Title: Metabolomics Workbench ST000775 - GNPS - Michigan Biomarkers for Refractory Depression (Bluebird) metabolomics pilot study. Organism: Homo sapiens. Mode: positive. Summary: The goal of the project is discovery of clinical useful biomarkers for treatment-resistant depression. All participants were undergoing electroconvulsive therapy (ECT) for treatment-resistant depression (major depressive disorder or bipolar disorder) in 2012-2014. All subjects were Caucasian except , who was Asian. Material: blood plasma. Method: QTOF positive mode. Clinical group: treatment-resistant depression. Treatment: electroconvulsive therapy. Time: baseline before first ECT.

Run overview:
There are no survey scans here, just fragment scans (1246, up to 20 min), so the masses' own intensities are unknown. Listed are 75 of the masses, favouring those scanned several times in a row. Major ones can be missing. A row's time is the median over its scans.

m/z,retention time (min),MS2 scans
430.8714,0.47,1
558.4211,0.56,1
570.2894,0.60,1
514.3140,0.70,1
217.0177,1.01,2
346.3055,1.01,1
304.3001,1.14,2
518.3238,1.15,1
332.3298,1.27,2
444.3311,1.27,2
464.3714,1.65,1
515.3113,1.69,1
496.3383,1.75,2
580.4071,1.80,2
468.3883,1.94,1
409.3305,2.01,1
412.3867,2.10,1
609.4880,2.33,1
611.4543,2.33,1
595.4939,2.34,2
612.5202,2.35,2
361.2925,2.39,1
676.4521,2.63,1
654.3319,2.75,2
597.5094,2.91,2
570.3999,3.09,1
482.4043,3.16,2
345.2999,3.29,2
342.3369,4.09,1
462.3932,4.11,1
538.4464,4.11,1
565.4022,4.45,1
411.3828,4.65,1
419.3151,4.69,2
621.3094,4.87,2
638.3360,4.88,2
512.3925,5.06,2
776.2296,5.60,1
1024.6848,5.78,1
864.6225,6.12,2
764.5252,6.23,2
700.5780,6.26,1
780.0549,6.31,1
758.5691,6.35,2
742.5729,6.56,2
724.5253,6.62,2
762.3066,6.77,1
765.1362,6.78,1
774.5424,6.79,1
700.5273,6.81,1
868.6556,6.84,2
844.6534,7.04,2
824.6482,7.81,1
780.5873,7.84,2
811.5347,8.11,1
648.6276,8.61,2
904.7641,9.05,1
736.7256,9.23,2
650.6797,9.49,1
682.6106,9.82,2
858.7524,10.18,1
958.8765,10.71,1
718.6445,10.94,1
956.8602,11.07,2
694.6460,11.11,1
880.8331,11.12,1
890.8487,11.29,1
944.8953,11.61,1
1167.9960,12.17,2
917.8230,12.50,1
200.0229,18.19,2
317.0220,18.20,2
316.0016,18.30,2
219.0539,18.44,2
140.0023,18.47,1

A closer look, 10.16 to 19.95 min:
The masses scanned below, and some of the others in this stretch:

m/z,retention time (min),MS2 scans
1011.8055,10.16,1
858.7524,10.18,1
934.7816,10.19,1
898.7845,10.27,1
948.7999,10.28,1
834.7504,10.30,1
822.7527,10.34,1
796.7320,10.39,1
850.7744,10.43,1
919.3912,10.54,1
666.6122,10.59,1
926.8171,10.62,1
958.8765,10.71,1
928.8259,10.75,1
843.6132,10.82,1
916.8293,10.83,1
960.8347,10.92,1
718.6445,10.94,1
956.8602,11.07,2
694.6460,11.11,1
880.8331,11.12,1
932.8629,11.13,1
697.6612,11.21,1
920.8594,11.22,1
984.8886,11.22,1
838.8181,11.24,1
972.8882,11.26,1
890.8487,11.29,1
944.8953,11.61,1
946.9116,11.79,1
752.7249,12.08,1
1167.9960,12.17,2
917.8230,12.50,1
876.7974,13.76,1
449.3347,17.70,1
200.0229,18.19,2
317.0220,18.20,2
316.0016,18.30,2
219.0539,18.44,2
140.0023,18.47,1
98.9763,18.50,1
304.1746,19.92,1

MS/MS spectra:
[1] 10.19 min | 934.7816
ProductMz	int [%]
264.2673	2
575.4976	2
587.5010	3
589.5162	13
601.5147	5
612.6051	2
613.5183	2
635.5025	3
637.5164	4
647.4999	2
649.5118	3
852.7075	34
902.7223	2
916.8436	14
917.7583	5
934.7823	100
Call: The ion is C60H104NO6+. Estimated probability 0.99. Class: Glycerolipids.
Peak formulas, by exact mass:
  934.7823 C60H104NO6+ (precursor)
  917.7583 C60H101O6+
  852.7075 C54H94NO6+
  647.4999 C43H67O4+
  637.5164 C42H69O4+
  635.5025 C42H67O4+
  613.5183 C40H69O4+
  589.5162 C38H69O4+
  587.5010 C38H67O4+
  264.2673 C18H34N+

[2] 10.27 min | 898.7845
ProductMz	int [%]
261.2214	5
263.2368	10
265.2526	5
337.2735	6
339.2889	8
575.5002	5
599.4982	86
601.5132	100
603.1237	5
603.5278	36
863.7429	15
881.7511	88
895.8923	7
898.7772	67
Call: The ion is best explained as C57H104NO6+.
Peak formulas, by exact mass:
  898.7772 C57H104NO6+ (precursor)
  339.2889 C21H39O3+
  337.2735 C21H37O3+
  265.2526 C18H33O+
  263.2368 C18H31O+
  261.2214 C18H29O+

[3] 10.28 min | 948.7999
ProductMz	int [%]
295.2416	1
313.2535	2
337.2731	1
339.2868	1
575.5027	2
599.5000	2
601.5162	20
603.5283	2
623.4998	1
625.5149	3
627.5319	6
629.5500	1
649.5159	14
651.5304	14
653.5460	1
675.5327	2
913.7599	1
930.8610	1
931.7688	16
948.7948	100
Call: The ion is best explained as C61H106NO6+.
Peak formulas, by exact mass:
  948.7948 C61H106NO6+ (precursor)
  913.7599 C61H101O5+
  675.5327 C45H71O4+
  649.5159 C43H69O4+
  629.5500 C41H73O4+
  627.5319 C41H71O4+
  601.5162 C39H69O4+
  575.5027 C37H67O4+
  337.2731 C21H37O3+
  313.2535 C22H33O+
  295.2416 C22H31+

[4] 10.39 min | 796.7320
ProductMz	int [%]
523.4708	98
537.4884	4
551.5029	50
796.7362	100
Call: Likely formula C49H94O6 ([M+NH4]+, ion C49H98NO6+). Estimated probability 0.97. Class: Glycerolipids.
Peak formulas, by exact mass:
  796.7362 C49H98NO6+ (precursor)
  551.5029 C35H67O4+
  537.4884 C34H65O4+
  523.4708 C33H63O4+

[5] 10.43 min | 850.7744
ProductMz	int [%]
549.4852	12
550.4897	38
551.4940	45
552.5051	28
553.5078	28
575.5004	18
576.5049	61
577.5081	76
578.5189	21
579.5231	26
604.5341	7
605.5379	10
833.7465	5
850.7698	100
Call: The ion is C53H102NO6+. What was isolated is the M+2 isotope of that ion. Estimated probability 0.96.

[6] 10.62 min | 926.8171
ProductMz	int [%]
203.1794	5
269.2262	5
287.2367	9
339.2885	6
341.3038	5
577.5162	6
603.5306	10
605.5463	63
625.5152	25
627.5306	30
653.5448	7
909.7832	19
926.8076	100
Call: Level 4: C59H108NO6+.
Peak formulas, by exact mass:
  577.5162 C37H69O4+
  341.3038 C21H41O3+
  339.2885 C21H39O3+
  287.2367 C20H31O+
  269.2262 C20H29+
  203.1794 C15H23+

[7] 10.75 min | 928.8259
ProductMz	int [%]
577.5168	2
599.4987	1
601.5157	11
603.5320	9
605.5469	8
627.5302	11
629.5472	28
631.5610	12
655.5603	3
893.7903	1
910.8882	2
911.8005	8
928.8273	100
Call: Precursor ion composition C59H110NO6+; no structure assigned.
Peak formulas, by exact mass:
  928.8273 C59H110NO6+ (precursor)
  629.5472 C41H73O4+
  603.5320 C39H71O4+
  577.5168 C37H69O4+

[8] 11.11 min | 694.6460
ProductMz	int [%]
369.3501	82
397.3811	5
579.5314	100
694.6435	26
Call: Lipid: CE 20:2 (C47H80O2, [M+NH4]+). The chain is known only by its carbons and double bonds.
Peak formulas, by exact mass:
  694.6435 C47H84NO2+ (precursor)
  397.3811 C29H49+
  369.3501 C27H45+

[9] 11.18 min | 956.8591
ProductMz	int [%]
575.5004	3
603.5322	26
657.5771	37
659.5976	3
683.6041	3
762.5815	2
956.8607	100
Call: triacylglycerol; TG 58:4; C61H110O6; [M+NH4]+. Sum composition; the individual chains are not resolved.
Peak formulas, by exact mass:
  956.8607 C61H114NO6+ (precursor)
  659.5976 C43H79O4+
  603.5322 C39H71O4+
  575.5004 C37H67O4+

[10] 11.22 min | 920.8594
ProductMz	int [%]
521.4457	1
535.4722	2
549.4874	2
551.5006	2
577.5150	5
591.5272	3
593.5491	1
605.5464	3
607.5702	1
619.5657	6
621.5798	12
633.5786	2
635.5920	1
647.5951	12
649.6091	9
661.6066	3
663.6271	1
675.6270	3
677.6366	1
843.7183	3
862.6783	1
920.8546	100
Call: Level 4: C58H114NO6+.
Peak formulas, by exact mass:
  675.6270 C44H83O4+
  663.6271 C43H83O4+
  647.5951 C42H79O4+
  633.5786 C41H77O4+
  621.5798 C40H77O4+
  619.5657 C40H75O4+
  607.5702 C39H75O4+
  593.5491 C38H73O4+
  591.5272 C37H69NO4+•
  551.5006 C35H67O4+
  549.4874 C35H65O4+
  535.4722 C34H63O4+

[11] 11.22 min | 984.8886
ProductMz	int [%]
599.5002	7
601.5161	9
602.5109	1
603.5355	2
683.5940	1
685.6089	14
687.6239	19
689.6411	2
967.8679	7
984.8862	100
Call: Lipid: TG 60:4 (C63H114O6, [M+NH4]+). Only the total of carbons and double bonds is known.
Peak formulas, by exact mass:
  984.8862 C63H118NO6+ (precursor)
  967.8679 C63H115O6+
  689.6411 C45H85O4+
  683.5940 C45H79O4+
  603.5355 C39H71O4+
  601.5161 C39H69O4+
  599.5002 C39H67O4+

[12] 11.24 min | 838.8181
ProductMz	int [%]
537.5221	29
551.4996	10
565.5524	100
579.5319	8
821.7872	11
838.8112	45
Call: Tentative composition C53H108NO5+.
Peak formulas, by exact mass:
  565.5524 C37H73O3+
  537.5221 C35H69O3+

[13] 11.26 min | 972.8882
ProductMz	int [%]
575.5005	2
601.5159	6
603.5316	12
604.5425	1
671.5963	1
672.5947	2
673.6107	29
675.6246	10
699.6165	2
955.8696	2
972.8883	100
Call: triacylglycerol; TG 59:3; C62H114O6; [M+NH4]+. Only the total of carbons and double bonds is known.
Peak formulas, by exact mass:
  972.8883 C62H118NO6+ (precursor)
  955.8696 C62H115O6+
  673.6107 C44H81O4+
  672.5947 C43H78NO4+
  671.5963 C44H79O4+
  603.5316 C39H71O4+
  601.5159 C39H69O4+
  575.5005 C37H67O4+

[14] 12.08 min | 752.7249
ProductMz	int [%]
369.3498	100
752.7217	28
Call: Level 3: CE 24:1 | C51H90O2 | [M+NH4]+. Double-bond position and branching are not determined.
Peak formulas, by exact mass:
  752.7217 C51H94NO2+ (precursor)
  369.3498 C27H45+

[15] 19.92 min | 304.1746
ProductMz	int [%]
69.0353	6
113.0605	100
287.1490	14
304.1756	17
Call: The ion is C14H26NO6+. Estimated probability 1.00. Class: Carboxylic acids and derivatives.
Peak formulas, by exact mass:
  304.1756 C14H26NO6+ (precursor)
  287.1490 C14H23O6+
  113.0605 C6H9O2+

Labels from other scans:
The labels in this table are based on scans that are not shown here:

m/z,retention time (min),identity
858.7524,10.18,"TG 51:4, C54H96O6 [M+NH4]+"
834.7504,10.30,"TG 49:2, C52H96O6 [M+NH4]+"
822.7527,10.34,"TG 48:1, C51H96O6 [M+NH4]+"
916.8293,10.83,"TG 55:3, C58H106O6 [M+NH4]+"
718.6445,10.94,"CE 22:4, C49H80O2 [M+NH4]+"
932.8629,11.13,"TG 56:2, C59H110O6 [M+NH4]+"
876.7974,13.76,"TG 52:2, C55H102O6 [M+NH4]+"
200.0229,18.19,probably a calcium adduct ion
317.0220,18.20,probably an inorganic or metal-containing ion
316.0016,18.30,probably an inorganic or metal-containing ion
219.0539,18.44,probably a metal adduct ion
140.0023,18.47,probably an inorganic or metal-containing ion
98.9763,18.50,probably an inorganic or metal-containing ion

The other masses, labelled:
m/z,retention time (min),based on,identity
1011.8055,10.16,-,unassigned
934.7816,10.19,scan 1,C60H104NO6+
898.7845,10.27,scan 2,C57H104NO6+
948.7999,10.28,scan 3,C61H106NO6+
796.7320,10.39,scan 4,probably C49H94O6 [M+NH4]+
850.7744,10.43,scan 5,perhaps an isotope peak of C53H102NO6+
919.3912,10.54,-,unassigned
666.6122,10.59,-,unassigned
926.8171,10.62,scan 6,C59H108NO6+
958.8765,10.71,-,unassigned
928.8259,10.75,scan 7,C59H110NO6+
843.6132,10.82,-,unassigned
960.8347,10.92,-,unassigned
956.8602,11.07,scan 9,"TG 58:4, C61H110O6 [M+NH4]+"
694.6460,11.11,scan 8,"CE 20:2, C47H80O2 [M+NH4]+"
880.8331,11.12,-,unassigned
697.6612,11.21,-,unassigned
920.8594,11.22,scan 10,C58H114NO6+
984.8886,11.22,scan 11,"TG 60:4, C63H114O6 [M+NH4]+"
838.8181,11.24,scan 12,tentatively C53H108NO5+
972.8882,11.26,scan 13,"TG 59:3, C62H114O6 [M+NH4]+"
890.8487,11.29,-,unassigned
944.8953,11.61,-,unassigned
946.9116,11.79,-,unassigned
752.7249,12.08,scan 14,"CE 24:1, C51H90O2 [M+NH4]+"
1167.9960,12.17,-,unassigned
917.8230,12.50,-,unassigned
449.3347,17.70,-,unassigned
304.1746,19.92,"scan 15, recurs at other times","C14H26NO6+ (perhaps background, or a peak's tail)"